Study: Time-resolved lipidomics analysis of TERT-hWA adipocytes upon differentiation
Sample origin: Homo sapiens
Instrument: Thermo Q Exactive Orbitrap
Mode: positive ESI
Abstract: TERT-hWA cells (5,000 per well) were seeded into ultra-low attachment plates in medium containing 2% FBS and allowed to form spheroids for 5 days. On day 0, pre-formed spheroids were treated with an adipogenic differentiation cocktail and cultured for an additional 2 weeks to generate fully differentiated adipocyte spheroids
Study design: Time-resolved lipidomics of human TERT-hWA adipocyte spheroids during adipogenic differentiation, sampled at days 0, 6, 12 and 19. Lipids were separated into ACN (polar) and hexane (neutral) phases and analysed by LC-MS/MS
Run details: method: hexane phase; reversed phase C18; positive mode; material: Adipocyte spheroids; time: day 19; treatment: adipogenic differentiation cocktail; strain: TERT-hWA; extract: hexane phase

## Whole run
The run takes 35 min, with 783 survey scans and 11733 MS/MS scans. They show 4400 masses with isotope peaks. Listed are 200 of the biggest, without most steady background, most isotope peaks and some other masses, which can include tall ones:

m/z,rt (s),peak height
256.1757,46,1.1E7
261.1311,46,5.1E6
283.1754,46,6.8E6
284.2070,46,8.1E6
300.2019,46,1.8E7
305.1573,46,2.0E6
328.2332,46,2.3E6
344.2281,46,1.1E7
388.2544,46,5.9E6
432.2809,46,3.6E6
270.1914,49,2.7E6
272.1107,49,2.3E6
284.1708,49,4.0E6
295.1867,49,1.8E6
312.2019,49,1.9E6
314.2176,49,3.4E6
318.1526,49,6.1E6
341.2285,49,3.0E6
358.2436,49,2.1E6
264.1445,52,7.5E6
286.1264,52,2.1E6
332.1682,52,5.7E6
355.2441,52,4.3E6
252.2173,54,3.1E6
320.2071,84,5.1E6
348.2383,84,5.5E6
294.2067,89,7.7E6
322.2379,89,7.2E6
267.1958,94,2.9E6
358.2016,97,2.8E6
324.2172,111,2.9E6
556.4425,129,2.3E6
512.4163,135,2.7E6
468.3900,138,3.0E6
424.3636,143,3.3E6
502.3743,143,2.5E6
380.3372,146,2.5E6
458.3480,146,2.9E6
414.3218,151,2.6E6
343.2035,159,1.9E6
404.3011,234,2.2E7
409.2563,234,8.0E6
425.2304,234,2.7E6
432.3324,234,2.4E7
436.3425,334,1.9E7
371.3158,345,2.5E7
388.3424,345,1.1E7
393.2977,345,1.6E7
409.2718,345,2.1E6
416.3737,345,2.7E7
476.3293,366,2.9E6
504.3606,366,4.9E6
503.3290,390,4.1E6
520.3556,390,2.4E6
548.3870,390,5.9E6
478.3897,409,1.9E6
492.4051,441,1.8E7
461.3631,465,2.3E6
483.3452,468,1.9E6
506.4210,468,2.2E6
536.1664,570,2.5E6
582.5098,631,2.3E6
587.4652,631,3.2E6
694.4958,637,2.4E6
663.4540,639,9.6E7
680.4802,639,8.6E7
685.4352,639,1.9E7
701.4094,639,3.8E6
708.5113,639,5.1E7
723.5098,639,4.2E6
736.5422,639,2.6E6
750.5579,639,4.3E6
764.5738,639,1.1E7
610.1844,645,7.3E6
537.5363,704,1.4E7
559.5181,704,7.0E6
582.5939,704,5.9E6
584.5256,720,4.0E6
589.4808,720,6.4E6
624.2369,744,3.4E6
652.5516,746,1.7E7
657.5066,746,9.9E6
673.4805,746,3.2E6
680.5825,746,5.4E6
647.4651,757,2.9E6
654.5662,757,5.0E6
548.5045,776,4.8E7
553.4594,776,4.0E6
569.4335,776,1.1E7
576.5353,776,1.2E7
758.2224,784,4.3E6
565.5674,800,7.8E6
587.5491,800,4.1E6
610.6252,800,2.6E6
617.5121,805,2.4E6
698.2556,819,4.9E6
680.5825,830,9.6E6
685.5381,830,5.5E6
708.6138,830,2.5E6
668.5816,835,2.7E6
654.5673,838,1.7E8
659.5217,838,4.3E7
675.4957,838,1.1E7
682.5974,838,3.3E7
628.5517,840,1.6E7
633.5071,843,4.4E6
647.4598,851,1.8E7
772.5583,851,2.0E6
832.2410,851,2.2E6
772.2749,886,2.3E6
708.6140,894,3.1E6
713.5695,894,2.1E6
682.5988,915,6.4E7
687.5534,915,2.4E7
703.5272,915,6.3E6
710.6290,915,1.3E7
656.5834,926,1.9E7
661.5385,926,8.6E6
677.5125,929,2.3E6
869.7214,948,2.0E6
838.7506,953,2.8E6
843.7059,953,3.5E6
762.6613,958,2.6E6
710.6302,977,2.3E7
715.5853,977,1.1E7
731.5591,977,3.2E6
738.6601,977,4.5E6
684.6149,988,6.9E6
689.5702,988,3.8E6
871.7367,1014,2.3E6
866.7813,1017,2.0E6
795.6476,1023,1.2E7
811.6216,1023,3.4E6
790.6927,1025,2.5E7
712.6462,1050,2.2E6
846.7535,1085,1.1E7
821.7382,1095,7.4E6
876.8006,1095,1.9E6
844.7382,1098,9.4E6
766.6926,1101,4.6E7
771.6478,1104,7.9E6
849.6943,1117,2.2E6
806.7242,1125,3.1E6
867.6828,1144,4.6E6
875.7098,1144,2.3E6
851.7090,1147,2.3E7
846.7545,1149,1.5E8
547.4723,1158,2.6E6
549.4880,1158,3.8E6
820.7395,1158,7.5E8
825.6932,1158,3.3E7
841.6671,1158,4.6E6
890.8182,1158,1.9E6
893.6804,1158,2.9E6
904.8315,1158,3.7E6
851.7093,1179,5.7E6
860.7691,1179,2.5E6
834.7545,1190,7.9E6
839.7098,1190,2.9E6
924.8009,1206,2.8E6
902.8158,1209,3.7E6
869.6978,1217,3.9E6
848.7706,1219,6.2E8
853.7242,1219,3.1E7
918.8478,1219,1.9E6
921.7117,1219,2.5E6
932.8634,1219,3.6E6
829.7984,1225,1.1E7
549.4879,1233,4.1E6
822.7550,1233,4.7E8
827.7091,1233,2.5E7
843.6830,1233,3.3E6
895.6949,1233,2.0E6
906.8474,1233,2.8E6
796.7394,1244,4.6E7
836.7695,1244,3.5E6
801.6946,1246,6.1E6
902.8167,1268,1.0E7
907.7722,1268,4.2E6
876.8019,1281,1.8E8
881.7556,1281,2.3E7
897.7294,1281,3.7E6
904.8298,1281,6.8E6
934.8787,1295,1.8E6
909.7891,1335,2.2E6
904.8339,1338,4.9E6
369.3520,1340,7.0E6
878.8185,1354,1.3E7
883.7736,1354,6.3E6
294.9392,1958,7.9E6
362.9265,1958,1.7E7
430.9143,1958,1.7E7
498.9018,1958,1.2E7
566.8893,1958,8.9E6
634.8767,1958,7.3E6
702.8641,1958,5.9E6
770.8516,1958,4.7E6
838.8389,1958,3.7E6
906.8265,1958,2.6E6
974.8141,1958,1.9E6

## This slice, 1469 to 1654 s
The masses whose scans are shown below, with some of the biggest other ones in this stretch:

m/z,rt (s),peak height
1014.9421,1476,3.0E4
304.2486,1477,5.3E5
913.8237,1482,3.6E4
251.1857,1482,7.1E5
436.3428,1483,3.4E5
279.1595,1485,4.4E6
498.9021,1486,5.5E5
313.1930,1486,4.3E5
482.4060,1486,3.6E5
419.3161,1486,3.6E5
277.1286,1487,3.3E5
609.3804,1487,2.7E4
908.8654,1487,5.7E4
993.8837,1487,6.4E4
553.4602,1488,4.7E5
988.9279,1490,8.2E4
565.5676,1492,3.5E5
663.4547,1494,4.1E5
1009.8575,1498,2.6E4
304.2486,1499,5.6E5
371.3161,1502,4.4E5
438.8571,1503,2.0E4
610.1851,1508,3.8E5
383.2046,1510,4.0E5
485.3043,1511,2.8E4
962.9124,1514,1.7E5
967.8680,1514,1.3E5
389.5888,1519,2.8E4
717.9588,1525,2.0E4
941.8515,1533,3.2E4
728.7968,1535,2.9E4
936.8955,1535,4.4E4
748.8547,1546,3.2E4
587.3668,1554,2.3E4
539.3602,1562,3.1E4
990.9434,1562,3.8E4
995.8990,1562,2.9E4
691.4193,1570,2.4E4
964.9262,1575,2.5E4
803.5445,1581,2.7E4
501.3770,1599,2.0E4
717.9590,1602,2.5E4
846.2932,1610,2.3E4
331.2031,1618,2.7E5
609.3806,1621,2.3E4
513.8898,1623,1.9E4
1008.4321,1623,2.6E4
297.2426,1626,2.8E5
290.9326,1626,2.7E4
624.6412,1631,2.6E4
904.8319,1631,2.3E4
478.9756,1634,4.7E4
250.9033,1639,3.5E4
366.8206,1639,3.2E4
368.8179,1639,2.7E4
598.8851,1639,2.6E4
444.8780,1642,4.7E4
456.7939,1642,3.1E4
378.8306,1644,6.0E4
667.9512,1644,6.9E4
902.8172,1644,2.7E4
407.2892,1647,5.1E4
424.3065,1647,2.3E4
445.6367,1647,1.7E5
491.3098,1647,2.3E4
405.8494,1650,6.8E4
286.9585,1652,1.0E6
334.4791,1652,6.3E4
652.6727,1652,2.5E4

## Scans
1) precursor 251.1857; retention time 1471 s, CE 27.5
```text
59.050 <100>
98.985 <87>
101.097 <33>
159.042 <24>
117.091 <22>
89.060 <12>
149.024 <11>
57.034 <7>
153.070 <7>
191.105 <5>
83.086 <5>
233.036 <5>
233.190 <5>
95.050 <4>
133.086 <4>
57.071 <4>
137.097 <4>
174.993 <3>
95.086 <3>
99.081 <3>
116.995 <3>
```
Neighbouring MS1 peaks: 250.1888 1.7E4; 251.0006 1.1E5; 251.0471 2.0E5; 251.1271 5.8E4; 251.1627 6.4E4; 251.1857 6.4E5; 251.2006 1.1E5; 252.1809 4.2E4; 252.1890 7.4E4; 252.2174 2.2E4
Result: C12H27O5+; most likely C12H26O5 as [M+H]+. No structure assigned. Likely class: Organooxygen compounds.
Chance of each structure for C12H26O5 [M+H]+: Tetrapropylene glycol, CC(O)COC(C)COC(C)COC(C)CO (31%) | 1-[2-[2-(2-hydroxypropoxy)propoxy]propoxy]propan-2-ol, CC(O)COCC(C)OCC(C)OCC(C)O (6%) | 3-[3-[3-(3-hydroxypropoxy)propoxy]propoxy]propan-1-ol, OCCCOCCCOCCCOCCCO (5%) | CC(O)COC(C)COCC(C)OCC(C)O (3%) | something else (55%)
Peaks: 57.034: C3H5O+ | 59.050: C3H7O+ | 83.086: C6H11+ | 89.060: C4H9O2+ | 95.050: C6H7O+ | 101.097: C6H13O+ | 117.091: C6H13O2+ | 133.086: C6H13O3+

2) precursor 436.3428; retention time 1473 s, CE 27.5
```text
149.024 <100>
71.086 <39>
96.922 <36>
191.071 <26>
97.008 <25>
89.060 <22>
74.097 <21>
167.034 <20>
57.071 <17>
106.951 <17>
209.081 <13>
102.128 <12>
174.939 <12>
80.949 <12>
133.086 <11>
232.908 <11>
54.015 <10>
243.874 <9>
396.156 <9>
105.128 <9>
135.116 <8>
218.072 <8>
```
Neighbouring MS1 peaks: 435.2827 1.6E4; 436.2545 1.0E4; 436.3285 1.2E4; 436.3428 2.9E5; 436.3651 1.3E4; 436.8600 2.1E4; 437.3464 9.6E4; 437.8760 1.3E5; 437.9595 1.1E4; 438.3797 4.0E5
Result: The ion is C26H46NO4+. Likely class: Benzene and substituted derivatives.
Peaks: 57.071: C4H9+ | 71.086: C5H11+ | 135.116: C10H15+ | 149.024: C8H5O3+ | 167.034: C8H7O4+ | 191.071: C11H11O3+ | 209.081: C11H13O4+

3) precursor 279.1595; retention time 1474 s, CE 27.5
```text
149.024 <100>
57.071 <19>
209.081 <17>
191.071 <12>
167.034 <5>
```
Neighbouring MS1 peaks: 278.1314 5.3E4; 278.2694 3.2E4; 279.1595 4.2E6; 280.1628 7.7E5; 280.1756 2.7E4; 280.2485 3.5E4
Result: C16H23O4+; most likely C16H22O4 as [M+H]+. No structure assigned. Likely class: Benzene and substituted derivatives.
Chance of each structure for C16H22O4 [M+H]+: 2-O-pentan-2-yl 1-O-propyl benzene-1,2-dicarboxylate, CCCOC(=O)c1ccccc1C(=O)OC(C)CCC (6%) | Dibutyl phthalate, CCCCOC(=O)c1ccccc1C(=O)OCCCC (4%) | Diisobutyl phthalate, CC(C)COC(=O)c1ccccc1C(=O)OCC(C)C (3%) | something else (87%)
Peaks: 57.071: C4H9+ | 149.024: C8H5O3+ | 167.034: C8H7O4+ | 191.071: C11H11O3+ (loss of C5H12O) | 209.081: C11H13O4+ (loss of C5H10)

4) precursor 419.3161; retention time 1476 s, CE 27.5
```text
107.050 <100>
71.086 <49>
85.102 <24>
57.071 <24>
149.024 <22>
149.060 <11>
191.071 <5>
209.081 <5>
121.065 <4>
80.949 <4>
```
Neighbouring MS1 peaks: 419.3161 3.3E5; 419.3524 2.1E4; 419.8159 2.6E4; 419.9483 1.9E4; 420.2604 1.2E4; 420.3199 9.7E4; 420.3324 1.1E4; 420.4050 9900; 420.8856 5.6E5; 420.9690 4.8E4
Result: C26H43O4+; most likely C26H42O4 as [M+H]+. No structure assigned.
Peaks: 57.071: C4H9+ | 71.086: C5H11+ | 85.102: C6H13+ | 107.050: C7H7O+ | 149.024: C8H5O3+ | 149.060: C9H9O2+ | 191.071: C11H11O3+ | 209.081: C11H13O4+

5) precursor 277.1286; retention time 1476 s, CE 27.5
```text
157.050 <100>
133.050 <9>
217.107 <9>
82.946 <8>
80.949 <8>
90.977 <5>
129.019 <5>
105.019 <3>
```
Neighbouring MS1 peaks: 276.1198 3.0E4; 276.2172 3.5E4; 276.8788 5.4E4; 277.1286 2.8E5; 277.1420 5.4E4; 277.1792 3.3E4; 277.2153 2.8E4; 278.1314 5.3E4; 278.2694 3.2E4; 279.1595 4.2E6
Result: Level 2: Triethyl citrate | C12H20O7 | [M+H]+ | CCOC(=O)CC(O)(CC(=O)OCC)C(=O)OCC.
Peaks: 105.019: C3H5O4+ | 129.019: C5H5O4+ | 133.050: C5H9O4+ | 157.050: C7H9O4+

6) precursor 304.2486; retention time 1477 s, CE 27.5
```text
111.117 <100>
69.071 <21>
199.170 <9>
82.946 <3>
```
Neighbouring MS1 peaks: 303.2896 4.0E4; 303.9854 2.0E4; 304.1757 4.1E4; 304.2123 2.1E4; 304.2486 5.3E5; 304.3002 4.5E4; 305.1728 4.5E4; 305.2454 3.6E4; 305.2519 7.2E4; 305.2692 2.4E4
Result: The ion is C16H34NO4+.
Peaks: 69.071: C5H9+ | 111.117: C8H15+ | 199.170: C12H23O2+

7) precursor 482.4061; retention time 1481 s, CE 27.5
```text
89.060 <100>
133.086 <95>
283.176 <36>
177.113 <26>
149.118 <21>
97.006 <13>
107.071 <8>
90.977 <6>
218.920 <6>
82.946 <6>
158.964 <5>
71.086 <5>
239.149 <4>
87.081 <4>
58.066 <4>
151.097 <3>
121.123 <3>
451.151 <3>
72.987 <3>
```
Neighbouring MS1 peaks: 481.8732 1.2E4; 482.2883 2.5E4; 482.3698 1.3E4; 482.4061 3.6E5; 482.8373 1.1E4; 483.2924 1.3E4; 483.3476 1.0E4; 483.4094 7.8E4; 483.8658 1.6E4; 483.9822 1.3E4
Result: C25H56NO7+; most likely C25H52O7 as [M+NH4]+. No structure assigned. Likely class: Organooxygen compounds.
Chance of each structure for C25H52O7 [M+NH4]+: CCCCCCCCCCCCCOCCOCCOCCOCCOCCOCCO (27%) | CCCCCCCCCCCC(C)OCCOCCOCCOCCOCCOCCO (in silico) (8%) | something else (65%)
Peaks: 71.086: C5H11+ | 107.071: C4H11O3+ | 149.118: C7H17O3+ | 283.176: C12H27O7+

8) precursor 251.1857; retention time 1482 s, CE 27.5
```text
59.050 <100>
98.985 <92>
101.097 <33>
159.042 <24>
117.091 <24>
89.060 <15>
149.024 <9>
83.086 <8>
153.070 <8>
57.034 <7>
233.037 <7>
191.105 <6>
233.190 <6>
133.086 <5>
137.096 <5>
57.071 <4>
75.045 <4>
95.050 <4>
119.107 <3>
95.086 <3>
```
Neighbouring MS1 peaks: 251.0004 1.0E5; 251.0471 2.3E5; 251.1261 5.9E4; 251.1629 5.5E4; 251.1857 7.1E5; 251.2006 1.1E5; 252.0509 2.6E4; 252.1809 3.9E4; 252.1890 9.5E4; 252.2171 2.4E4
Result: C12H27O5+; most likely C12H26O5 as [M+H]+. No structure assigned. Likely class: Organooxygen compounds.
Chance of each structure for C12H26O5 [M+H]+: Tetrapropylene glycol, CC(O)COC(C)COC(C)COC(C)CO (31%) | 1-[2-[2-(2-hydroxypropoxy)propoxy]propoxy]propan-2-ol, CC(O)COCC(C)OCC(C)OCC(C)O (6%) | 3-[3-[3-(3-hydroxypropoxy)propoxy]propoxy]propan-1-ol, OCCCOCCCOCCCOCCCO (5%) | CC(O)COC(C)COCC(C)OCC(C)O (3%) | something else (55%)
Peaks: 57.034: C3H5O+ | 57.071: C4H9+ | 59.050: C3H7O+ | 83.086: C6H11+ | 89.060: C4H9O2+ | 101.097: C6H13O+ | 117.091: C6H13O2+ | 133.086: C6H13O3+ | 137.096: C9H13O+

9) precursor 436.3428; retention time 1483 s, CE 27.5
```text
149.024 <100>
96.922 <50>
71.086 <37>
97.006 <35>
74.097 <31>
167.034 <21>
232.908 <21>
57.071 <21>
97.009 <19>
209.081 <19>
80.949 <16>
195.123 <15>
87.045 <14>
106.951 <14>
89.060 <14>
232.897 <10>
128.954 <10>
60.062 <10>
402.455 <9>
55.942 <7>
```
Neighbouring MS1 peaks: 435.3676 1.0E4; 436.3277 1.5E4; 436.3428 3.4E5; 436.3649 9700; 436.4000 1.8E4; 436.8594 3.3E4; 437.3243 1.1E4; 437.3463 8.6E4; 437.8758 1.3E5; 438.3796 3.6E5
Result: The ion is C26H46NO4+.
Peaks: 57.071: C4H9+ | 71.086: C5H11+ | 87.045: C4H7O2+ | 149.024: C8H5O3+ | 167.034: C8H7O4+ | 209.081: C11H13O4+

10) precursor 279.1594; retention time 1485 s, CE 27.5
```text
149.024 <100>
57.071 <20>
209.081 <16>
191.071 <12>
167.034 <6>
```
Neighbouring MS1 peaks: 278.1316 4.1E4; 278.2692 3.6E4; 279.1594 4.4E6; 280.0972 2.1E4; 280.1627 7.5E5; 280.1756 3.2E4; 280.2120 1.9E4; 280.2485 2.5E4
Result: C16H23O4+; most likely C16H22O4 as [M+H]+. No structure assigned. Likely class: Benzene and substituted derivatives.
Chance of each structure for C16H22O4 [M+H]+: 2-O-pentan-2-yl 1-O-propyl benzene-1,2-dicarboxylate, CCCOC(=O)c1ccccc1C(=O)OC(C)CCC (6%) | Dibutyl phthalate, CCCCOC(=O)c1ccccc1C(=O)OCCCC (4%) | Diisobutyl phthalate, CC(C)COC(=O)c1ccccc1C(=O)OCC(C)C (3%) | something else (87%)
Peaks: 57.071: C4H9+ | 149.024: C8H5O3+ | 167.034: C8H7O4+ | 191.071: C11H11O3+ (loss of C5H12O) | 209.081: C11H13O4+ (loss of C5H10)

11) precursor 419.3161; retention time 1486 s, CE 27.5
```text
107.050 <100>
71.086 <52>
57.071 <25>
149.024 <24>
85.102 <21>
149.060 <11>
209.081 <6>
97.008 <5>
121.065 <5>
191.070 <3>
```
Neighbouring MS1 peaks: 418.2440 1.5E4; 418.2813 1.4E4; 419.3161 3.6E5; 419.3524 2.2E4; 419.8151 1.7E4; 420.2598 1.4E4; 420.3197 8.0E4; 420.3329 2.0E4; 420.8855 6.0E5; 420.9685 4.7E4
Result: C26H43O4+; most likely C26H42O4 as [M+H]+. No structure assigned.
Peaks: 57.071: C4H9+ | 71.086: C5H11+ | 85.102: C6H13+ | 107.050: C7H7O+ | 121.065: C8H9O+ | 149.024: C8H5O3+ | 149.060: C9H9O2+ | 209.081: C11H13O4+

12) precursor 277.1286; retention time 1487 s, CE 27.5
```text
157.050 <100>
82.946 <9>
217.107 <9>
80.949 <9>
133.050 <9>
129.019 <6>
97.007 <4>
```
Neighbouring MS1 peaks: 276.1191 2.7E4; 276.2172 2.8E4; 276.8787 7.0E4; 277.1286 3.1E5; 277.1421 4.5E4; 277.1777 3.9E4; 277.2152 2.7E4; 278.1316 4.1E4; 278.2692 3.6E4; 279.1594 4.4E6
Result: Neutral formula C12H20O7 ([M+H]+); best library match Triethyl citrate, SMILES CCOC(=O)CC(O)(CC(=O)OCC)C(=O)OCC. (Organic acids and derivatives / Carboxylic acids and derivatives).
Peaks: 129.019: C5H5O4+ | 133.050: C5H9O4+ | 157.050: C7H9O4+

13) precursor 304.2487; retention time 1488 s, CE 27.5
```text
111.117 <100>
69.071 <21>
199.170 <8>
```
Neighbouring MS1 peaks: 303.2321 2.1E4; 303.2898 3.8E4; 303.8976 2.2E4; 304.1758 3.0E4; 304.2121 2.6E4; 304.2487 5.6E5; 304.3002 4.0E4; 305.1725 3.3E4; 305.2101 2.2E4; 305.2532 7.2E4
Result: The ion is C16H34NO4+. Likely class: Carboxylic acids and derivatives.
Peaks: 69.071: C5H9+ | 111.117: C8H15+ | 199.170: C12H23O2+

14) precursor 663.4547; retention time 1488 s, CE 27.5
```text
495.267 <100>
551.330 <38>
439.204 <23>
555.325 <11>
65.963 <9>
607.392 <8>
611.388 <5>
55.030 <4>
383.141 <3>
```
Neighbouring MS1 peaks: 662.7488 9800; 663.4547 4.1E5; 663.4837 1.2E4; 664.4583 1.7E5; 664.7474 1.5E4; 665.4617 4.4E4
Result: C42H63O4P, seen as [M+H]+. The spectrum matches Tris(2,4-di-tert-butylphenyl)phosphate, CC(C)(C)c1ccc(OP(=O)(Oc2ccc(C(C)(C)C)cc2C(C)(C)C)Oc2ccc(C(C)(C)C)cc2C(C)(C)C)c(C(C)(C)C)c1 (MSI level 2).
Peaks: 383.141: C22H24O4P+ | 439.204: C26H32O4P+ | 495.267: C30H40O4P+ | 551.330: C34H48O4P+ | 607.392: C38H56O4P+ (loss of C4H8)

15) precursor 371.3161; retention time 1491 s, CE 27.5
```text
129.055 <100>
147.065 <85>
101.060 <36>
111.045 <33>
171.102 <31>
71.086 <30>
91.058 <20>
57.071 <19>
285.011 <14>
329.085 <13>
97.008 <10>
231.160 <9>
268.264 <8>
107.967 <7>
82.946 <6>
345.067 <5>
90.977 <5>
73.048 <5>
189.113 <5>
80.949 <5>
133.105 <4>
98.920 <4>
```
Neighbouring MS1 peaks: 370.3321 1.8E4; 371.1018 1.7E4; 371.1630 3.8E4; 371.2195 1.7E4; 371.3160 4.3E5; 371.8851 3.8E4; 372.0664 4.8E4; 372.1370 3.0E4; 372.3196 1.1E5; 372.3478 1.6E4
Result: Level 3: C22H42O4 | [M+H]+ | Di(2-ethylhexyl) adipate or isomer | CCCCC(CC)COC(=O)CCCCC(=O)OCC(CC)CCCC.
Peaks: 57.071: C4H9+ | 71.086: C5H11+ | 101.060: C5H9O2+ | 111.045: C6H7O2+ | 129.055: C6H9O3+ | 147.065: C6H11O4+

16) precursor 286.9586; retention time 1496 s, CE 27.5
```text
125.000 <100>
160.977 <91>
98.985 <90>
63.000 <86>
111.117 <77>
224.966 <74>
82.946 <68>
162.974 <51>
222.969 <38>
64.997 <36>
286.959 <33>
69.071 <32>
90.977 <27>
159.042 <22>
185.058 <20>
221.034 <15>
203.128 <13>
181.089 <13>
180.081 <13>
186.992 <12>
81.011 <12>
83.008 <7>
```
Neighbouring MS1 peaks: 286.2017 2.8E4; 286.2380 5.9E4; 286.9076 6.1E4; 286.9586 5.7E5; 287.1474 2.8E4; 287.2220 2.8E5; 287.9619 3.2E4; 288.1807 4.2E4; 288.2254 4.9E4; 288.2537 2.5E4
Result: The ion is C6H13Cl3O4P+. The selected precursor is its M+2 isotope peak.

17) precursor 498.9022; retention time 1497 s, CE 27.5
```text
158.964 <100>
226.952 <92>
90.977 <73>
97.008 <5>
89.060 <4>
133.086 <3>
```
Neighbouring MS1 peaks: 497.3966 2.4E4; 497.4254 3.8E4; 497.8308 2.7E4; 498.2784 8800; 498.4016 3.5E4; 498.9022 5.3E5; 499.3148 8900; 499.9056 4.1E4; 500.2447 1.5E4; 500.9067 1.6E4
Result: Likely salt cluster ion.

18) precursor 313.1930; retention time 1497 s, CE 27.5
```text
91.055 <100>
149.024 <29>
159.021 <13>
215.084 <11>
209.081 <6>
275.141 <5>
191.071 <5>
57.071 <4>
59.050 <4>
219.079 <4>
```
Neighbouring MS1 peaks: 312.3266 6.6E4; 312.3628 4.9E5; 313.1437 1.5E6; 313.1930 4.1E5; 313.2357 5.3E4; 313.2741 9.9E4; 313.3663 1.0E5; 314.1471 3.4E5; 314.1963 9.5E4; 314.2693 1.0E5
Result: Fragments with one fitting formula: 91.055 C7H7+. Formula candidates: C17H30O3P+ 0.31. The spectrum may be mixed.

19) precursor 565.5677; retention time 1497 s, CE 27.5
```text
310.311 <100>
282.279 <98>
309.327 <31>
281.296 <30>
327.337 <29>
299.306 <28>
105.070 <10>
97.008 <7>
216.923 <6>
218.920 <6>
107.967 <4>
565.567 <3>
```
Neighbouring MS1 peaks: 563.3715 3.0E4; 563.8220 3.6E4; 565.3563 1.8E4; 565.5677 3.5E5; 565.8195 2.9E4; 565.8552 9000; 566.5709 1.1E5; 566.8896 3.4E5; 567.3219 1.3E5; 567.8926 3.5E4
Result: [M+H]+ of C36H72N2O2; probably N-[2-(hexadecanoylamino)ethyl]octadecanamide, CCCCCCCCCCCCCCCCCC(=O)NCCNC(=O)CCCCCCCCCCCCCCC or a near isomer. Likely class: Fatty Acyls.
Peaks: 105.070: C8H9+ | 281.296: C18H37N2+ | 282.279: C18H36NO+ | 299.306: C18H39N2O+ | 310.311: C20H40NO+ | 327.337: C20H43N2O+ | 565.567: C36H73N2O2+ precursor

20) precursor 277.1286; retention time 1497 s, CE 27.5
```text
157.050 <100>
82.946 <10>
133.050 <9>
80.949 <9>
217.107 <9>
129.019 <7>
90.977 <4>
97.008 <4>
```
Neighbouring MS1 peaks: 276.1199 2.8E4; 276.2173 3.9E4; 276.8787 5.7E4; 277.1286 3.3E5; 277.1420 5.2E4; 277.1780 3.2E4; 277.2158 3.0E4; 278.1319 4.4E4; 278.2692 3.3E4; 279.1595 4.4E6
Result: [M+H]+ of C12H20O7, probably Triethyl citrate, CCOC(=O)CC(O)(CC(=O)OCC)C(=O)OCC. Likely class: Carboxylic acids and derivatives.
Chance of each structure for C12H20O7 [M+H]+: Triethyl citrate, CCOC(=O)CC(O)(CC(=O)OCC)C(=O)OCC (88%) | something else (12%)
Peaks: 129.019: C5H5O4+ | 133.050: C5H9O4+ | 157.050: C7H9O4+ | 217.107: C10H17O5+ (loss of C2H4O2)

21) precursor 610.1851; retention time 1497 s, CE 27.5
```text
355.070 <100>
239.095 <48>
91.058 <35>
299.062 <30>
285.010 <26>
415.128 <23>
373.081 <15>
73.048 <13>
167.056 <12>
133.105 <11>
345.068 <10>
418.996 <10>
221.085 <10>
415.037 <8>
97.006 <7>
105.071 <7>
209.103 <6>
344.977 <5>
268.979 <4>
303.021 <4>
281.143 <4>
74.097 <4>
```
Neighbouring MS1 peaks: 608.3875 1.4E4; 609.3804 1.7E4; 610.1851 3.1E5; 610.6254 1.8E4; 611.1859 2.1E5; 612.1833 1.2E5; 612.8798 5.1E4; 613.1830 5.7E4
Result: Likely siloxane background ion.

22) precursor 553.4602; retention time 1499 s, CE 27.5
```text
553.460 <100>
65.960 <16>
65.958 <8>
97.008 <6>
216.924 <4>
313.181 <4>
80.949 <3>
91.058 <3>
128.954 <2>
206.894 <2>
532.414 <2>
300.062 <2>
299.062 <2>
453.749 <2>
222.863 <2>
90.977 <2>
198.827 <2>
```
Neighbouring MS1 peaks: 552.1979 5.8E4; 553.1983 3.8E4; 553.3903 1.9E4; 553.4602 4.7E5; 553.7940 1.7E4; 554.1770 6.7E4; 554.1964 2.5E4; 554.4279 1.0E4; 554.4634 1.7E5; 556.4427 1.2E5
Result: The ion is C35H62NaO3+. Another ion of the same compound would help confirm this.

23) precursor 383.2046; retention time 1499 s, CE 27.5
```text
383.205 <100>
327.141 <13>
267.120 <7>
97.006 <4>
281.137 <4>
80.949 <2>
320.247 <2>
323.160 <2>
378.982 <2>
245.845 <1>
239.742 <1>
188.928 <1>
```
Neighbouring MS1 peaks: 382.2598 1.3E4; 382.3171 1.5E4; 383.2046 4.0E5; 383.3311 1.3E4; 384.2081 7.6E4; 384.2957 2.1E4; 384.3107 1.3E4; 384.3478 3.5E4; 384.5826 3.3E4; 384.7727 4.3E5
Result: The ion is C18H32NaO7+.

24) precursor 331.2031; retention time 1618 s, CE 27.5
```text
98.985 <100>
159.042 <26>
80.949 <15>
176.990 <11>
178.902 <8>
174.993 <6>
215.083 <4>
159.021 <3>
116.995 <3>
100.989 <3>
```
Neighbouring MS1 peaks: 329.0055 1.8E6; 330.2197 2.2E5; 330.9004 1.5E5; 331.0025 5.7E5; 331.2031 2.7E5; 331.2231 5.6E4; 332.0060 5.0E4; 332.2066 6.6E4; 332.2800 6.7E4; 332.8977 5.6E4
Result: Formula candidates: C17H32O4P+ 0.13. The spectrum may be mixed.

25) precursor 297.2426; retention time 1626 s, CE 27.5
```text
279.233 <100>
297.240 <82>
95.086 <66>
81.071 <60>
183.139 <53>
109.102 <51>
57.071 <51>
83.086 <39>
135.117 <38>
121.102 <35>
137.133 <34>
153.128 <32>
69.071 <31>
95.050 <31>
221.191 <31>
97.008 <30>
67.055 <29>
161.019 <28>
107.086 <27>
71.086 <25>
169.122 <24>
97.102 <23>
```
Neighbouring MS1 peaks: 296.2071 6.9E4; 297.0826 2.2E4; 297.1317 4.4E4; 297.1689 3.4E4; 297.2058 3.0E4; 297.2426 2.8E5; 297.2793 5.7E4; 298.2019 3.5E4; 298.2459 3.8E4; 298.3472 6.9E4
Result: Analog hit: FA 16:1 | [M+H]+ | delta +42.0106 | +C2H2O. (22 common, 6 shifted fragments) Likely C18H32O3, observed as [M+H]+. The scaffold is a hypothesis.
Peaks: 57.071: C4H9+ | 67.055: C5H7+ | 69.071: C5H9+ | 71.086: C5H11+ | 81.071: C6H9+ | 83.086: C6H11+ | 95.086: C7H11+ | 97.102: C7H13+ | 107.086: C8H11+ | 109.102: C8H13+ | 121.102: C9H13+ | 135.117: C10H15+ | 137.133: C10H17+ | 153.128: C10H17O+ | 169.122: C10H17O2+ | 183.139: C11H19O2+ | 279.233: C18H31O2+ (loss of H2O) | 297.240: C18H33O3+ precursor

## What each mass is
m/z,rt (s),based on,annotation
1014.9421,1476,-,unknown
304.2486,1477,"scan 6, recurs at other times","C16H34NO4+ (perhaps background, or a peak's tail)"
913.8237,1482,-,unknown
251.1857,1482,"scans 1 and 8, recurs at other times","probably C12H26O5 [M+H]+ (perhaps background, or a peak's tail)"
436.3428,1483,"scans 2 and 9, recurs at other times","C26H46NO4+ (perhaps background, or a peak's tail)"
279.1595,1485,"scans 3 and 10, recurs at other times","probably C16H22O4 [M+H]+ (perhaps background, or a peak's tail)"
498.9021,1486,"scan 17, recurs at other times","probably a salt cluster ion (perhaps background, or a peak's tail)"
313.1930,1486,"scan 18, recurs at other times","unknown (perhaps background, or a peak's tail)"
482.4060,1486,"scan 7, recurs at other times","probably C25H52O7 [M+NH4]+ (perhaps background, or a peak's tail)"
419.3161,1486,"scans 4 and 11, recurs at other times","probably C26H42O4 [M+H]+ (perhaps background, or a peak's tail)"
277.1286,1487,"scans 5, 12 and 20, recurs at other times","putatively Triethyl citrate, C12H20O7 [M+H]+, usually a lab contaminant (perhaps background, or a peak's tail)"
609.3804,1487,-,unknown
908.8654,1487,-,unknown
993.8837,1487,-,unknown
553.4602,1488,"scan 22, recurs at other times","probably C35H62NaO3+ (perhaps background, or a peak's tail)"
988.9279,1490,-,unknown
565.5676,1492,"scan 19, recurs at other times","likely N-[2-(hexadecanoylamino)ethyl]octadecanamide or an isomer, C36H72N2O2 [M+H]+, usually a lab contaminant (perhaps background, or a peak's tail)"
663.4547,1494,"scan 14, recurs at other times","putatively Tris(2,4-di-tert-butylphenyl)phosphate, C42H63O4P [M+H]+, usually a lab contaminant (perhaps background, or a peak's tail)"
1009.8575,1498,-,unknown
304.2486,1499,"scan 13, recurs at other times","C16H34NO4+ (perhaps background, or a peak's tail)"
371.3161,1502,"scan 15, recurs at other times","tentatively Di(2-ethylhexyl) adipate or an isomer, C22H42O4 [M+H]+, usually a lab contaminant (perhaps background, or a peak's tail)"
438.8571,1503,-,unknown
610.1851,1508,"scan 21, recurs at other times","probably a siloxane background ion (perhaps background, or a peak's tail)"
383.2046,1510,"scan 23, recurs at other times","probably C18H32NaO7+ (perhaps background, or a peak's tail)"
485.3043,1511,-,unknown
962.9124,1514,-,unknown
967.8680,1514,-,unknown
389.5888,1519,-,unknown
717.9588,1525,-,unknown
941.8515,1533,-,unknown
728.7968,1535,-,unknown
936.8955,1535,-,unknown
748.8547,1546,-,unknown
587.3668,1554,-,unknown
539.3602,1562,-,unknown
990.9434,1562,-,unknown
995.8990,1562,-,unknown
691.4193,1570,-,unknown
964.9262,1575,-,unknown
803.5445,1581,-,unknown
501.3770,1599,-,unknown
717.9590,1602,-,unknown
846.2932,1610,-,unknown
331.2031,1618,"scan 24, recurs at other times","unknown (perhaps background, or a peak's tail)"
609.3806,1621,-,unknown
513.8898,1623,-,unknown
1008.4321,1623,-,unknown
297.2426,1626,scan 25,probably C18H32O3 [M+H]+
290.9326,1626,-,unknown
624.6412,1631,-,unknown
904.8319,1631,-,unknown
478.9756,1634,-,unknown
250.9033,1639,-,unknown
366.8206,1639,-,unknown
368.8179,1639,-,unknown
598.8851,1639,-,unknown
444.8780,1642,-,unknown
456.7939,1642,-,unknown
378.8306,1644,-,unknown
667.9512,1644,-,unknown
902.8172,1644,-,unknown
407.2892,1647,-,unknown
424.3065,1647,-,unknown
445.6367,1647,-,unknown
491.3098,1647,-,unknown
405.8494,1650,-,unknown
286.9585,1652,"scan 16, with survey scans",probably an isotope peak of 284.9615
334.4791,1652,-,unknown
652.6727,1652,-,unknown